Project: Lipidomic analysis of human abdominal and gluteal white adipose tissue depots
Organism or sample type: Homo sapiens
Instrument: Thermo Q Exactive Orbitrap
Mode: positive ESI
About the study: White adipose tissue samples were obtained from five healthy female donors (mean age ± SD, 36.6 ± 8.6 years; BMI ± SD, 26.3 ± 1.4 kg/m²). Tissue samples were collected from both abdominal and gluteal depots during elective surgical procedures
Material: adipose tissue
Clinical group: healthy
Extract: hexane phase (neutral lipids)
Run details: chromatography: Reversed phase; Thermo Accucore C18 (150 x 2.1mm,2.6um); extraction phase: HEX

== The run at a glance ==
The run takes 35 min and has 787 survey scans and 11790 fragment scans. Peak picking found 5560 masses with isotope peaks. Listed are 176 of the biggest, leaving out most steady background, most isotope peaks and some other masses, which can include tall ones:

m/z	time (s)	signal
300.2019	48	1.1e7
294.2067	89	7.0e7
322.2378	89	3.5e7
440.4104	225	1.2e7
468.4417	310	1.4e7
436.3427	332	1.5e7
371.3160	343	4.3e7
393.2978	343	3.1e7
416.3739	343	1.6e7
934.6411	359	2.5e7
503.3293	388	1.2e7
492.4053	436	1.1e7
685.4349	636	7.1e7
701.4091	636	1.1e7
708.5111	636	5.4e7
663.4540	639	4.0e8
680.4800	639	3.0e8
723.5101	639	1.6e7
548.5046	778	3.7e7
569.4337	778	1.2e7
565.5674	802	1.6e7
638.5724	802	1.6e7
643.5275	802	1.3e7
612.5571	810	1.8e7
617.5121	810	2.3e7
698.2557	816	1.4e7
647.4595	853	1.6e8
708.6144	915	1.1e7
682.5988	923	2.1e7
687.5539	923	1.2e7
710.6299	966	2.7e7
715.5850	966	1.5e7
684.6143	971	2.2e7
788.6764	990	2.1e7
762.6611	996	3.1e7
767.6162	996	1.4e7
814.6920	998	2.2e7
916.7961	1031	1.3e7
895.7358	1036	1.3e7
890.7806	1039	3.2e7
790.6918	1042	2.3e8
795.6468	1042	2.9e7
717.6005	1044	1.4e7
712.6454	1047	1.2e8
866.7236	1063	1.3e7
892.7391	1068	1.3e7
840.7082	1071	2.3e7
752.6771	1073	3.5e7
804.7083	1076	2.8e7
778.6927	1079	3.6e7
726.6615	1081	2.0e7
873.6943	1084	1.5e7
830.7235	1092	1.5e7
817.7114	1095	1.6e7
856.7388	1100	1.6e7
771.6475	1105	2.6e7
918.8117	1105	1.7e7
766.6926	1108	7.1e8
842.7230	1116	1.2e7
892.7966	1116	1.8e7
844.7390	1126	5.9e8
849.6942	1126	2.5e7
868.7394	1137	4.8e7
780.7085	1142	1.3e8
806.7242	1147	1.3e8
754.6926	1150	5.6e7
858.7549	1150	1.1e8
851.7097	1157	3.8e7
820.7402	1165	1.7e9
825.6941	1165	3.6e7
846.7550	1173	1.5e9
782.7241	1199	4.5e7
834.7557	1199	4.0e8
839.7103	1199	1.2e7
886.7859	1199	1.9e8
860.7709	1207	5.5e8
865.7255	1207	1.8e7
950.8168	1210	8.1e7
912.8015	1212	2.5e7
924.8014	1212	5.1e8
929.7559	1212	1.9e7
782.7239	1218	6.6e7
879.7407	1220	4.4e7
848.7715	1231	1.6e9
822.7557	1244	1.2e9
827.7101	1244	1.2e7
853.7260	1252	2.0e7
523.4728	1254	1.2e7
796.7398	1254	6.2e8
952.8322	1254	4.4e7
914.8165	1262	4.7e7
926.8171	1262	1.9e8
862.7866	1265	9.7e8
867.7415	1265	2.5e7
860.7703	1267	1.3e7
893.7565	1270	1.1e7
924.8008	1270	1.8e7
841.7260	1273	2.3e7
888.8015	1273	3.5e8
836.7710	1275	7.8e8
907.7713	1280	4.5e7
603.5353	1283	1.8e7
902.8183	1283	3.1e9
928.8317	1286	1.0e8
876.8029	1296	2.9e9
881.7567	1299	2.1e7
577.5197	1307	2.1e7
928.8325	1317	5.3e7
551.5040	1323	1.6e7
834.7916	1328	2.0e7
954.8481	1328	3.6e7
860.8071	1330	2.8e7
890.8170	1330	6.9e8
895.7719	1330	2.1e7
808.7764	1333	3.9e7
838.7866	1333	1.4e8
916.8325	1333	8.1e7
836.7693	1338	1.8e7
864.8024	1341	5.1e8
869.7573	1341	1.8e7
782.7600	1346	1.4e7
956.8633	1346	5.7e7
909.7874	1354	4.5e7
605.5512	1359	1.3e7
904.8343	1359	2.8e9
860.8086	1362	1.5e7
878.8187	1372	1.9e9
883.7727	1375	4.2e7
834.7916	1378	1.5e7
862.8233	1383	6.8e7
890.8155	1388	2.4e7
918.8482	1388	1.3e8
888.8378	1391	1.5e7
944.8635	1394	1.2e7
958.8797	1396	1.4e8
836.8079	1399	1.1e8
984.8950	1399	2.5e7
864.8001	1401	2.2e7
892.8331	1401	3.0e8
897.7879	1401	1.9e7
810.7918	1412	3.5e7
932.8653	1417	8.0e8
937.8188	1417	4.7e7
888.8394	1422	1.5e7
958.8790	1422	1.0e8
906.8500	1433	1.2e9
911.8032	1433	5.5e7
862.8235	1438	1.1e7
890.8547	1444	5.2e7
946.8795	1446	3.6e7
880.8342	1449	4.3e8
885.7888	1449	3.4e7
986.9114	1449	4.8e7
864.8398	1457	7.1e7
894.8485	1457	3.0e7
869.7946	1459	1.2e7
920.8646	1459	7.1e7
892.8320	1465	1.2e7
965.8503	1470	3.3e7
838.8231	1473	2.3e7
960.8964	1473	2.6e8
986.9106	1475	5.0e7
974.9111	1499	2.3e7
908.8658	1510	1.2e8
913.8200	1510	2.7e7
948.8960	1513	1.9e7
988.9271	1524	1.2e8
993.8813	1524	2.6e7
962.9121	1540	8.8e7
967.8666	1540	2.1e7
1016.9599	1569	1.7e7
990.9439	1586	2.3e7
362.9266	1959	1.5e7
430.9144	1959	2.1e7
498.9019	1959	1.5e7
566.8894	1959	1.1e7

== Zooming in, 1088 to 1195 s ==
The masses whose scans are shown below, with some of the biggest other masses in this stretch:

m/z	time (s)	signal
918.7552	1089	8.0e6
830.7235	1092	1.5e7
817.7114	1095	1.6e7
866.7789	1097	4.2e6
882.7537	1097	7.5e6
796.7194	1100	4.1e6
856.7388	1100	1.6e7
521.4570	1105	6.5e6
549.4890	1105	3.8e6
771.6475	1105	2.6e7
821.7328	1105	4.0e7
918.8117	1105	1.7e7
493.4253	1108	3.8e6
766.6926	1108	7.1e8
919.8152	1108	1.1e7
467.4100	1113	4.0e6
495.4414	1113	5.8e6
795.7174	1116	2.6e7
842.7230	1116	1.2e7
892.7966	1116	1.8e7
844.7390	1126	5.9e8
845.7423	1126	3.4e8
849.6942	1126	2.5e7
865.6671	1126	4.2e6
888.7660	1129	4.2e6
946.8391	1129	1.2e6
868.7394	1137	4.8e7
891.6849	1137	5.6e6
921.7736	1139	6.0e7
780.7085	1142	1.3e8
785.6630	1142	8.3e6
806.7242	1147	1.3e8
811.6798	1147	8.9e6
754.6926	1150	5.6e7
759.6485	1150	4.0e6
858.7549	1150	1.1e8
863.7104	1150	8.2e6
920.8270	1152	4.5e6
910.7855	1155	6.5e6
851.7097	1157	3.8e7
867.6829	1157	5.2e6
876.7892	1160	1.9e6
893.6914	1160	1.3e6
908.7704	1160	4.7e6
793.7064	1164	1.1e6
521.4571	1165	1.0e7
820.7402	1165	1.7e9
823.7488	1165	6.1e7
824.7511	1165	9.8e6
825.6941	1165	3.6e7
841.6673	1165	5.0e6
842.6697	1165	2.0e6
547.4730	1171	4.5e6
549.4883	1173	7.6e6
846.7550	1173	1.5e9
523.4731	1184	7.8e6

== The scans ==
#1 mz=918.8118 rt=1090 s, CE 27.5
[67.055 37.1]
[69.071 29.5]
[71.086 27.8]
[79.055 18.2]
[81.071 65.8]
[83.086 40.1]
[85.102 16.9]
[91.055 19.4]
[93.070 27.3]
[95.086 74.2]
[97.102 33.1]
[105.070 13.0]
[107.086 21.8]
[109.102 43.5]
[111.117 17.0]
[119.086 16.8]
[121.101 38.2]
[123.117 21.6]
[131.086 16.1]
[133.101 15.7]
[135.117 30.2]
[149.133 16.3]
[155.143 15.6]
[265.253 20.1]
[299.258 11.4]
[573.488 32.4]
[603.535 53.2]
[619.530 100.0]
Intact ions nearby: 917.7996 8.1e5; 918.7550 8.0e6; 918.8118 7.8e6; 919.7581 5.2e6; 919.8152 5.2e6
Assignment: Ion formula probably C57H108NO7+. The spectrum may be mixed.

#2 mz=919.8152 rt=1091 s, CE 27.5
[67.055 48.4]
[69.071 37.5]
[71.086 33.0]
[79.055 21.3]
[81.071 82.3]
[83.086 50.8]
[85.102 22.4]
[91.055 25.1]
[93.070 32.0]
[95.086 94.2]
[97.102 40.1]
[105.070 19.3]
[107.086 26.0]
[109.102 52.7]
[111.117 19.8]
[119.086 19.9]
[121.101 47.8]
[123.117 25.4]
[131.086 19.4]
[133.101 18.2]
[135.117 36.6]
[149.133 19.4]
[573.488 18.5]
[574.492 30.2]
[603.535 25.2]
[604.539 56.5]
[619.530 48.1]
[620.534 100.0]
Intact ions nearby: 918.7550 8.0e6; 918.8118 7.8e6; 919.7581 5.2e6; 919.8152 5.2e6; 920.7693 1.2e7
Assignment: Ion formula probably C57H108NO7+. The selected precursor is its M+1 isotope peak. (p = 0.81) The spectrum may be mixed.

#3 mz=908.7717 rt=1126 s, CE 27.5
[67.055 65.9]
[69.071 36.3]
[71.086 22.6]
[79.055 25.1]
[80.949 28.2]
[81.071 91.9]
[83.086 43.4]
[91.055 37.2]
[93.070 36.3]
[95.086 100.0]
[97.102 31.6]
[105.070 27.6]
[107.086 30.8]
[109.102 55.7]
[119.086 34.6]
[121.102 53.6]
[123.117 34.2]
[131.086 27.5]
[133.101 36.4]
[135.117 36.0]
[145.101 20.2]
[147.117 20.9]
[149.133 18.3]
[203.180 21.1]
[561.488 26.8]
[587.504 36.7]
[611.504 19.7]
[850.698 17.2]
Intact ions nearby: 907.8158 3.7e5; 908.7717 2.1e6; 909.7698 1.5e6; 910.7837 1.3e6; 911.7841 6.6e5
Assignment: Level 3: TG 55:7 | C58H98O6 | [M+NH4]+.

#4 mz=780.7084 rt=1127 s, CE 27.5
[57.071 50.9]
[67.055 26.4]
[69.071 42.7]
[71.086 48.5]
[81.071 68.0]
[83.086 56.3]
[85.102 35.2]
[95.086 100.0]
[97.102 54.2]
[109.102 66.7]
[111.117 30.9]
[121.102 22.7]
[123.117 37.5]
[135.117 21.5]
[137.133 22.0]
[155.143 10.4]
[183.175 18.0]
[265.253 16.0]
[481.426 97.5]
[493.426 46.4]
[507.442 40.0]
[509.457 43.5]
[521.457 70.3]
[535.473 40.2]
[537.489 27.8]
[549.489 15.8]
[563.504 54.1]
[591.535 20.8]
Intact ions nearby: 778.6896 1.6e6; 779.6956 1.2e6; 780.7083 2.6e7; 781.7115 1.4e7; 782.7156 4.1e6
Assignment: [M+NH4]+ of TG 45:1, C48H90O6 (rule-based lipid annotation). Sum composition; the individual chains are not resolved.

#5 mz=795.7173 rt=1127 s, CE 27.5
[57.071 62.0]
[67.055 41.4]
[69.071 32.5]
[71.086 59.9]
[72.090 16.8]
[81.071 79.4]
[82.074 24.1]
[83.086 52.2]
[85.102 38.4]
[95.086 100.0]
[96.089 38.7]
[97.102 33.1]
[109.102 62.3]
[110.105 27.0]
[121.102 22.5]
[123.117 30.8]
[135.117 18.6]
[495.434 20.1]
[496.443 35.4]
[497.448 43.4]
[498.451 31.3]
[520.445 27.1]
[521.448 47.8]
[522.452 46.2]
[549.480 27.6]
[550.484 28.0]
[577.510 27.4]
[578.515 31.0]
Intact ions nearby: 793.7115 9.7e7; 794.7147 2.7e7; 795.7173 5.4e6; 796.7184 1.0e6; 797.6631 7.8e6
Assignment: Ion formula C48H95N2O6+; adduct and structure open. This ion alone may not settle the call. (p = 0.97)

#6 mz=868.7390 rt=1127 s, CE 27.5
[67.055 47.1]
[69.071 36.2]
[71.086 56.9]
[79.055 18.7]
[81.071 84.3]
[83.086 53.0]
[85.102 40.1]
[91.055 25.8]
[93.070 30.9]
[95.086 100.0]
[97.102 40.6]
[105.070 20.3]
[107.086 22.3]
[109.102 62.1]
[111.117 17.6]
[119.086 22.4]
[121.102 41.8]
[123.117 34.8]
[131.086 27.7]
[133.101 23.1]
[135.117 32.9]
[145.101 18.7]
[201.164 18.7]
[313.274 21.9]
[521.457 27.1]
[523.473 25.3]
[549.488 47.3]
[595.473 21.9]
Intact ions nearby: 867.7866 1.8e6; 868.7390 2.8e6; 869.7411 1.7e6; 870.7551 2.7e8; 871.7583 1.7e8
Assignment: Likely formula C55H94O6 ([M+NH4]+, ion C55H98NO6+). (p = 0.97) Likely class: Glycerolipids.

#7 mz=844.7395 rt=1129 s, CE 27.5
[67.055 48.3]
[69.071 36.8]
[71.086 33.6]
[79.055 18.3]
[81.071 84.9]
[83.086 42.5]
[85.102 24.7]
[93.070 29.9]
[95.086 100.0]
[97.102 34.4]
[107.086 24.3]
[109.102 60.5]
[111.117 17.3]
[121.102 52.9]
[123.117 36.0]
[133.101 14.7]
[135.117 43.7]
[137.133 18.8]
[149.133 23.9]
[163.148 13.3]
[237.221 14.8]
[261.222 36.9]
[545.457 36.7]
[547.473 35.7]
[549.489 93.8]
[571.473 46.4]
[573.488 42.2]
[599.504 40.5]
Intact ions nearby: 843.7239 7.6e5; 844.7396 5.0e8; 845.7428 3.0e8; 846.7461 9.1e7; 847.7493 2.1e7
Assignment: Level 3: TG 50:4 | C53H94O6 | [M+NH4]+. Only the total of carbons and double bonds is known.

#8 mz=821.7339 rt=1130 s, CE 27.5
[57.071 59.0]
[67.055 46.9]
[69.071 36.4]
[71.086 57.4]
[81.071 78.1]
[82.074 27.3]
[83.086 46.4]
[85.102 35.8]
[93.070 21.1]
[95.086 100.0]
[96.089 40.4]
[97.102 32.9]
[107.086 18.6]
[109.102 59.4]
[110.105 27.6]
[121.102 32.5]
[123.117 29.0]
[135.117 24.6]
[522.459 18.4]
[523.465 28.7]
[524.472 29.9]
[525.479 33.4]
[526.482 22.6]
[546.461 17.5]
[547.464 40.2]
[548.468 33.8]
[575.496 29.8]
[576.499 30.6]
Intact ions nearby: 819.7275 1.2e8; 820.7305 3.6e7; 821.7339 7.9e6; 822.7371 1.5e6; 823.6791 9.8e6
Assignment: Ion formula C50H97N2O6+; adduct and structure open. This ion alone may not settle the call. (p = 0.97)

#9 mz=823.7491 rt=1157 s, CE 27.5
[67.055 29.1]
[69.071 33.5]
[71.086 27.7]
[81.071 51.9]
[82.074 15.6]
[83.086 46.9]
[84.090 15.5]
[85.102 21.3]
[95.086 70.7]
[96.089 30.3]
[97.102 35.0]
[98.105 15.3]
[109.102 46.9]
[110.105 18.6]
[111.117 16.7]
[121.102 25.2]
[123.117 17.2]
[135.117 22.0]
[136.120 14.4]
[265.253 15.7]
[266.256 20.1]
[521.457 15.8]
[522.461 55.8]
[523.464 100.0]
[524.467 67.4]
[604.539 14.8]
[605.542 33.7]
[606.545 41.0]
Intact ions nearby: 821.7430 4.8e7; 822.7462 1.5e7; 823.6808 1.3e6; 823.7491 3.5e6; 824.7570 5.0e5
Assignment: Ion formula C50H99N2O6+; adduct and structure open. This ion alone may not settle the call. (p = 0.96)

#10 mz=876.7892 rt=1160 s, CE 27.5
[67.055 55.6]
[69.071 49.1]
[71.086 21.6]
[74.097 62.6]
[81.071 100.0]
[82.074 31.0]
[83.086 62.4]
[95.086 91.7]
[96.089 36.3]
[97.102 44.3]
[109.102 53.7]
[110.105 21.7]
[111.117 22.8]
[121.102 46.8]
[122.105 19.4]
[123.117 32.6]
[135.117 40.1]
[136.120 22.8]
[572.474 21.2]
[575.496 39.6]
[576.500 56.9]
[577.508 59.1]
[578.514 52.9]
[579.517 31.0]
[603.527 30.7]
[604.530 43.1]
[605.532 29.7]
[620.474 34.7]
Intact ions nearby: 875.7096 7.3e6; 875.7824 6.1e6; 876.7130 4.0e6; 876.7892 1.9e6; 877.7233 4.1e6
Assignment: By mass alone: 95.086 C7H11+, 83.086 C6H11+, 81.071 C6H9+, 74.097 C4H12N+, 67.055 C5H7+. No confident formula. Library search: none. The spectrum may be mixed.

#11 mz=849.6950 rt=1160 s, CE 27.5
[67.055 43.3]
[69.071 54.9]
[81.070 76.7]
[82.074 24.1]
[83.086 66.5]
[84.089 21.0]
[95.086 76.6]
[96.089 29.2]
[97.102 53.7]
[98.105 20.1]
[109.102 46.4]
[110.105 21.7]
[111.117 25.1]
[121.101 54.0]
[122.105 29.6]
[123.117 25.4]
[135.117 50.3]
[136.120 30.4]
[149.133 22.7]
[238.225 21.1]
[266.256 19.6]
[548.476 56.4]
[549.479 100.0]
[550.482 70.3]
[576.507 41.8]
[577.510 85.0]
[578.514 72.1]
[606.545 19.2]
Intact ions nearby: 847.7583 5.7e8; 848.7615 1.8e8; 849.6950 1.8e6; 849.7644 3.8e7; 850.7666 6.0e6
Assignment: This mass peaks at the same time as that of scan 7, and the two masses fit one molecule, C53H94O6, as [M+NH4]+ there and [M+Na]+ here. The ion is then C53H94NaO6+.

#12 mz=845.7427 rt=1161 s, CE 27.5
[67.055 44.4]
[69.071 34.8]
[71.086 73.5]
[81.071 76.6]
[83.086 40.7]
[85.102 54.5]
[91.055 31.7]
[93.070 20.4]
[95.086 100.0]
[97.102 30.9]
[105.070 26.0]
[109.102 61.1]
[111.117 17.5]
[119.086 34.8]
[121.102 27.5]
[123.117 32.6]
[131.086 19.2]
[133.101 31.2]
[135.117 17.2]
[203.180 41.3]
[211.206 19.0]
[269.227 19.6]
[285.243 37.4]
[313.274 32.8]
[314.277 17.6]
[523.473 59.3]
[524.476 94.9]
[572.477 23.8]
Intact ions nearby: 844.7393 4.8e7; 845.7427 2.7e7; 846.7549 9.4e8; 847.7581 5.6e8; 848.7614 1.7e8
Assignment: Ion formula probably C53H98NO6+.

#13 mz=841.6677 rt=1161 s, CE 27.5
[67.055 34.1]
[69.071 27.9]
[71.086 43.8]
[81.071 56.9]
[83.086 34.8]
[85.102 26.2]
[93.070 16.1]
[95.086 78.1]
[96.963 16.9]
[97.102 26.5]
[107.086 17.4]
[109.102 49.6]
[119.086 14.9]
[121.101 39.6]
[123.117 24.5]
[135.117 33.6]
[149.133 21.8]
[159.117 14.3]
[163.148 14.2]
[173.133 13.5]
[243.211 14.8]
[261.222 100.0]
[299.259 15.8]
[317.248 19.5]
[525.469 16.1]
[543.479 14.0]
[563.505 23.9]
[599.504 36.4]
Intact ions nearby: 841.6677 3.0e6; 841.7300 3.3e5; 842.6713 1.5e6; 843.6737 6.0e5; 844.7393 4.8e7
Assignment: Ion formula probably C51H94KO6+.

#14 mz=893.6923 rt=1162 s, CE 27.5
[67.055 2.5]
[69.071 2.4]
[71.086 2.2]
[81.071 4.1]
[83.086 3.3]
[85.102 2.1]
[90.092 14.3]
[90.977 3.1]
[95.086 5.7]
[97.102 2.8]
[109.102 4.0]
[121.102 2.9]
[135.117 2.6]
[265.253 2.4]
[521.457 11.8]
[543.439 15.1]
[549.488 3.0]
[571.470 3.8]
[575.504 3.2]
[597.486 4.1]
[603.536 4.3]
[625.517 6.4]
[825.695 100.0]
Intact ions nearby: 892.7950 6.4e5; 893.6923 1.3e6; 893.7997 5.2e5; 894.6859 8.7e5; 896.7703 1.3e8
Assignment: By mass alone: 95.086 C7H11+, 90.092 C4H12NO+. No confident formula. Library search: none.

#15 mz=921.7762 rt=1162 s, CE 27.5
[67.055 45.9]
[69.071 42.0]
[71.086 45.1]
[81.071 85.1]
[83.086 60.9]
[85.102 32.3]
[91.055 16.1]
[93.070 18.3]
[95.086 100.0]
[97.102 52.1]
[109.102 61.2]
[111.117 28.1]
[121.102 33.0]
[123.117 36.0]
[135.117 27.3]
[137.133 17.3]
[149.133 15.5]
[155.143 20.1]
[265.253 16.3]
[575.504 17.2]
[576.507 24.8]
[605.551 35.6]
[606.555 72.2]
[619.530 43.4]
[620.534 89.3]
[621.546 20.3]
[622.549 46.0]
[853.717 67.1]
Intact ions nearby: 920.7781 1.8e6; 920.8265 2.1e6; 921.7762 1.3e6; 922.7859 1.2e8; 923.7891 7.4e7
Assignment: Losses from the precursor: C5H8 to 853.717. Ion formula C59H102NO6+; adduct and structure open. (p = 0.96) Likely class: Glycerolipids. The selected precursor is its M+1 isotope peak. The spectrum may be mixed.

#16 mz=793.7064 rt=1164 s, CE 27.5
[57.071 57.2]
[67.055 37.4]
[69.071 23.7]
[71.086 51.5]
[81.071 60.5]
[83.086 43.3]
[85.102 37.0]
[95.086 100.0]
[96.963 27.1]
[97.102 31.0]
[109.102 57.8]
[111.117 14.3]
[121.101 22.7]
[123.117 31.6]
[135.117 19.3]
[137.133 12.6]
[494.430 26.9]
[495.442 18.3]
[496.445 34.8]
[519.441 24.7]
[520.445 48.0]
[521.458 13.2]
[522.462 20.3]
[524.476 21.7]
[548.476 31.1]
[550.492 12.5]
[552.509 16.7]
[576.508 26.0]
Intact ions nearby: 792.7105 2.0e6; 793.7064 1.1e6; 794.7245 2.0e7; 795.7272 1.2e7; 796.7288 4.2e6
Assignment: By mass alone: 109.102 C8H13+, 95.086 C7H11+, 83.086 C6H11+, 81.071 C6H9+, 71.086 C5H11+. No confident formula. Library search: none. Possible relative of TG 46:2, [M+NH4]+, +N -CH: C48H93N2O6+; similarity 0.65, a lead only.

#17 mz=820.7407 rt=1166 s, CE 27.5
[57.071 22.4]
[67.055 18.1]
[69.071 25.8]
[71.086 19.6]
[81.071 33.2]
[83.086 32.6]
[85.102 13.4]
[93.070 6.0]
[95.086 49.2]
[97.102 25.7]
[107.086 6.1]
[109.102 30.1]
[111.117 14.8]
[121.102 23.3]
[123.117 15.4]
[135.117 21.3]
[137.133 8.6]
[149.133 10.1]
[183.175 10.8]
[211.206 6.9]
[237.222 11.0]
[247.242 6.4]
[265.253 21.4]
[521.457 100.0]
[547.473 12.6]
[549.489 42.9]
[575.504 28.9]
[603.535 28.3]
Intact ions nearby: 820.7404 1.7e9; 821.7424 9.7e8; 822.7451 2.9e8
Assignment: Comes out with scan 13, and together they fit one molecule, C51H94O6, as [M+K]+ there and [M+NH4]+ here. triacylglycerol; TG 48:2; C51H94O6; [M+NH4]+.

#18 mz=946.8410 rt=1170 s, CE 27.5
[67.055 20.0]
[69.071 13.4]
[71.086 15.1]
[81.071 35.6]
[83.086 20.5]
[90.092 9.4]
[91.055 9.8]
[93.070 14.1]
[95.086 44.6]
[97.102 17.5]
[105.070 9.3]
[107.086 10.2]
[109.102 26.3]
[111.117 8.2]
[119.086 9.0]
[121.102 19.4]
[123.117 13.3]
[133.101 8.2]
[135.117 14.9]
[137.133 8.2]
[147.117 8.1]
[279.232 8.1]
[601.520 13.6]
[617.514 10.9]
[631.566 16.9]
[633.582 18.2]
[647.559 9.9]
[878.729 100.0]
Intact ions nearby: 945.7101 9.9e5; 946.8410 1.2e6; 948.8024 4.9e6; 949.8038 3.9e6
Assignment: By mass alone: 109.102 C8H13+, 95.086 C7H11+, 83.086 C6H11+, 81.071 C6H9+, 67.055 C5H7+. No confident formula. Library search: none.

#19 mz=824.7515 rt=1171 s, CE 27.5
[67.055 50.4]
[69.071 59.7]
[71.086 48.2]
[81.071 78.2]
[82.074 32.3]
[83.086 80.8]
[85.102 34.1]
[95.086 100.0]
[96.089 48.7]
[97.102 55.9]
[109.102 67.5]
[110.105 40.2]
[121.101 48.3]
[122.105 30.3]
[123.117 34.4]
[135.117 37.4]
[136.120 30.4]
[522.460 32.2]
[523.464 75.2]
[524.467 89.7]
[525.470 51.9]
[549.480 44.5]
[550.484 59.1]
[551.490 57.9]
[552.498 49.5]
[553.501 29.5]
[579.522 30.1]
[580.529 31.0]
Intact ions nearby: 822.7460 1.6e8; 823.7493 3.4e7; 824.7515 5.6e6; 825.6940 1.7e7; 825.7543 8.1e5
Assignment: By mass alone: 109.102 C8H13+, 95.086 C7H11+, 83.086 C6H11+, 81.071 C6H9+, 69.071 C5H9+. No confident formula. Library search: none.

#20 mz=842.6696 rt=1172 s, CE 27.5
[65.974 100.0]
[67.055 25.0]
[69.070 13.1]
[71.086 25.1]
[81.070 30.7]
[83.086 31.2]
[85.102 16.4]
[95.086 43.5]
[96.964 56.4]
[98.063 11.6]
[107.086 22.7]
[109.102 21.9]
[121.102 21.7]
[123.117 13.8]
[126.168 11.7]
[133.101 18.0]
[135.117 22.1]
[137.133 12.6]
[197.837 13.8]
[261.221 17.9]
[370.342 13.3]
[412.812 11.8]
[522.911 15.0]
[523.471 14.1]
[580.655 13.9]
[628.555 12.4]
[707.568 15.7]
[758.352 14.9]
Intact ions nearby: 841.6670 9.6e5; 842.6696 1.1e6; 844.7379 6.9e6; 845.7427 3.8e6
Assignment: By mass alone: 95.086 C7H11+, 83.086 C6H11+, 81.070 C6H9+, 71.086 C5H11+, 67.055 C5H7+. No confident formula. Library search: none.

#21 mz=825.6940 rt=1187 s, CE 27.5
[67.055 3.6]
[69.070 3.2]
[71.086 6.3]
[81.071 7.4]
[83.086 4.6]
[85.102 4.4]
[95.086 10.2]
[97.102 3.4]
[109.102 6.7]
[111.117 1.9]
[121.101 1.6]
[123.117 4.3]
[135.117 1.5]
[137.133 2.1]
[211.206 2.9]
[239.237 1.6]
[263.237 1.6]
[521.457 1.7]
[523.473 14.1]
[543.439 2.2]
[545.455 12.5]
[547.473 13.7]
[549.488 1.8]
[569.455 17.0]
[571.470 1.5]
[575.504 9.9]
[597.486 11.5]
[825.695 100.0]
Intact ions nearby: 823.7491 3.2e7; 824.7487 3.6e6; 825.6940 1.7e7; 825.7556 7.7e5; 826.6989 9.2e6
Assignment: This mass peaks at the same time as that of scan 17, and the two masses fit one molecule, C51H94O6, as [M+NH4]+ there and [M+Na]+ here. The ion is then C51H94NaO6+.

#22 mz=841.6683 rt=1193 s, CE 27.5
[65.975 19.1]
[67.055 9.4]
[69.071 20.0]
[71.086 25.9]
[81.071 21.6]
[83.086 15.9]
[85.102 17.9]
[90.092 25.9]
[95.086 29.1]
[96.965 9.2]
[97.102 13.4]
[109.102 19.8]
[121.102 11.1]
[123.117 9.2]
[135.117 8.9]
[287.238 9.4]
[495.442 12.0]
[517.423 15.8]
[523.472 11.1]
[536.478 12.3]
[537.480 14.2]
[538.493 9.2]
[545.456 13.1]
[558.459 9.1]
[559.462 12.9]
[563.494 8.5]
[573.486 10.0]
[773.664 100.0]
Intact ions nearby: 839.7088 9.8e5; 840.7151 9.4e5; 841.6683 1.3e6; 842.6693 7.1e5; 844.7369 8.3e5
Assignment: This mass peaks at the same time as that of scan 17, and the two masses fit one molecule, C51H94O6, as [M+NH4]+ there and [M+K]+ here. That would make the ion C51H94KO6+.

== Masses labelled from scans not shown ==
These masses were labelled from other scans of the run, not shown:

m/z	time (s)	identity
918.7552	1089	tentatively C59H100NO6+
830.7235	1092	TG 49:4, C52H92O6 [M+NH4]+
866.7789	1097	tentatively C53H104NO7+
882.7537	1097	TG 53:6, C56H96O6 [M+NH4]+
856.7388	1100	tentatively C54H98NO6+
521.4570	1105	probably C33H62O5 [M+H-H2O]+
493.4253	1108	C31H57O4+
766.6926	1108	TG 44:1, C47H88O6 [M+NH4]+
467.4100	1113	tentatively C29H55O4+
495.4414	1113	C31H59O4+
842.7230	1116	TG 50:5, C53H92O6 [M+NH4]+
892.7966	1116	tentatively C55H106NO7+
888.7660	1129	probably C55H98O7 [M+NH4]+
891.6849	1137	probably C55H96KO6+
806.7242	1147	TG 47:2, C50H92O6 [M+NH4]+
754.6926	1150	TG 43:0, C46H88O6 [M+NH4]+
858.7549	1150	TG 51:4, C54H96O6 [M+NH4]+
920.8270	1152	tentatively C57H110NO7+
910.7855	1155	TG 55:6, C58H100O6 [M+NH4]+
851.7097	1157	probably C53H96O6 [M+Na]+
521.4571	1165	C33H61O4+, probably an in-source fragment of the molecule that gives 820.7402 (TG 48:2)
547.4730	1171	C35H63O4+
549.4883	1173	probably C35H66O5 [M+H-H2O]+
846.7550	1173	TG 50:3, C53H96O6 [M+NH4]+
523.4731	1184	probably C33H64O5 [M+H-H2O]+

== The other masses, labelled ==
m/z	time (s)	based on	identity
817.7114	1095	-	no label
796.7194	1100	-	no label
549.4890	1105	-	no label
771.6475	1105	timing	probably [M+Na]+ of the molecule that gives 766.6926 (TG 44:1)
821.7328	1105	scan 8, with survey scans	probably an isotope peak of 818.7235, and not the ion that its scan alone suggests
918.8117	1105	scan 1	tentatively C57H108NO7+ (the spectrum may be mixed)
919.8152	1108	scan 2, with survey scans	probably an isotope peak of 918.8117
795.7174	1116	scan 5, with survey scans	probably an isotope peak of 792.7083, and not the ion that its scan alone suggests
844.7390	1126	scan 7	TG 50:4, C53H94O6 [M+NH4]+
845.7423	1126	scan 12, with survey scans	probably an isotope peak of 844.7390
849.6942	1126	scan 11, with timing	probably [M+Na]+ of the molecule that gives 844.7390 (TG 50:4)
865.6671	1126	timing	probably [M+K]+ of the molecule that gives 844.7390 (TG 50:4)
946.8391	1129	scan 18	no label
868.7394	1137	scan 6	probably C55H94O6 [M+NH4]+
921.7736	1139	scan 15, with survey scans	probably an isotope peak of 920.7703
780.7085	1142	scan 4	TG 45:1, C48H90O6 [M+NH4]+
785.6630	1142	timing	probably [M+Na]+ of the molecule that gives 780.7085 (TG 45:1)
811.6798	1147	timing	probably [M+Na]+ of the molecule that gives 806.7242 (TG 47:2)
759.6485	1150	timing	probably [M+Na]+ of the molecule that gives 754.6926 (TG 43:0)
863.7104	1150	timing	probably [M+Na]+ of the molecule that gives 858.7549 (TG 51:4)
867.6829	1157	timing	probably [M+K]+ of the molecule that gives 851.7097 (C53H96O6)
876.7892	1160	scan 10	no label
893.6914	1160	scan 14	no label
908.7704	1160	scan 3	TG 55:7, C58H98O6 [M+NH4]+
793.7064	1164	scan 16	no label
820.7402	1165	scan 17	TG 48:2, C51H94O6 [M+NH4]+
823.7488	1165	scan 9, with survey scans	probably an isotope peak of 820.7402, and not the ion that its scan alone suggests
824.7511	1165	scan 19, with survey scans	probably an isotope peak of 820.7402
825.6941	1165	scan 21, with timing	probably [M+Na]+ of the molecule that gives 820.7402 (TG 48:2)
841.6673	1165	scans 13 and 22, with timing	probably [M+K]+ of the molecule that gives 820.7402 (TG 48:2)
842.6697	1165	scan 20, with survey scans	probably an isotope peak of 841.6673

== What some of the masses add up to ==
- At 1108 s, 2 masses probably come from one molecule, TG 44:1 (C47H88O6): 766.6926 [M+NH4]+ and 771.6475 [M+Na]+.
- At 1126 s, 3 masses probably come from one molecule, TG 50:4 (C53H94O6): 844.7390 [M+NH4]+, 849.6942 [M+Na]+ and 865.6671 [M+K]+.
- At 1142 s, 2 masses probably come from one molecule, TG 45:1 (C48H90O6): 780.7085 [M+NH4]+ and 785.6630 [M+Na]+.
- At 1147 s, 2 masses probably come from one molecule, TG 47:2 (C50H92O6): 806.7242 [M+NH4]+ and 811.6798 [M+Na]+.
- At 1150 s, 2 masses probably come from one molecule, TG 51:4 (C54H96O6): 858.7549 [M+NH4]+ and 863.7104 [M+Na]+.
- At 1150 s, 2 masses probably come from one molecule, TG 43:0 (C46H88O6): 754.6926 [M+NH4]+ and 759.6485 [M+Na]+.
- At 1157 s, 2 masses probably come from one molecule, C53H96O6: 851.7097 [M+Na]+ and 867.6829 [M+K]+.
- At 1165 s, 4 masses probably come from one molecule, TG 48:2 (C51H94O6): 820.7402 [M+NH4]+, 825.6941 [M+Na]+, 841.6673 [M+K]+ and 521.4571 fragment.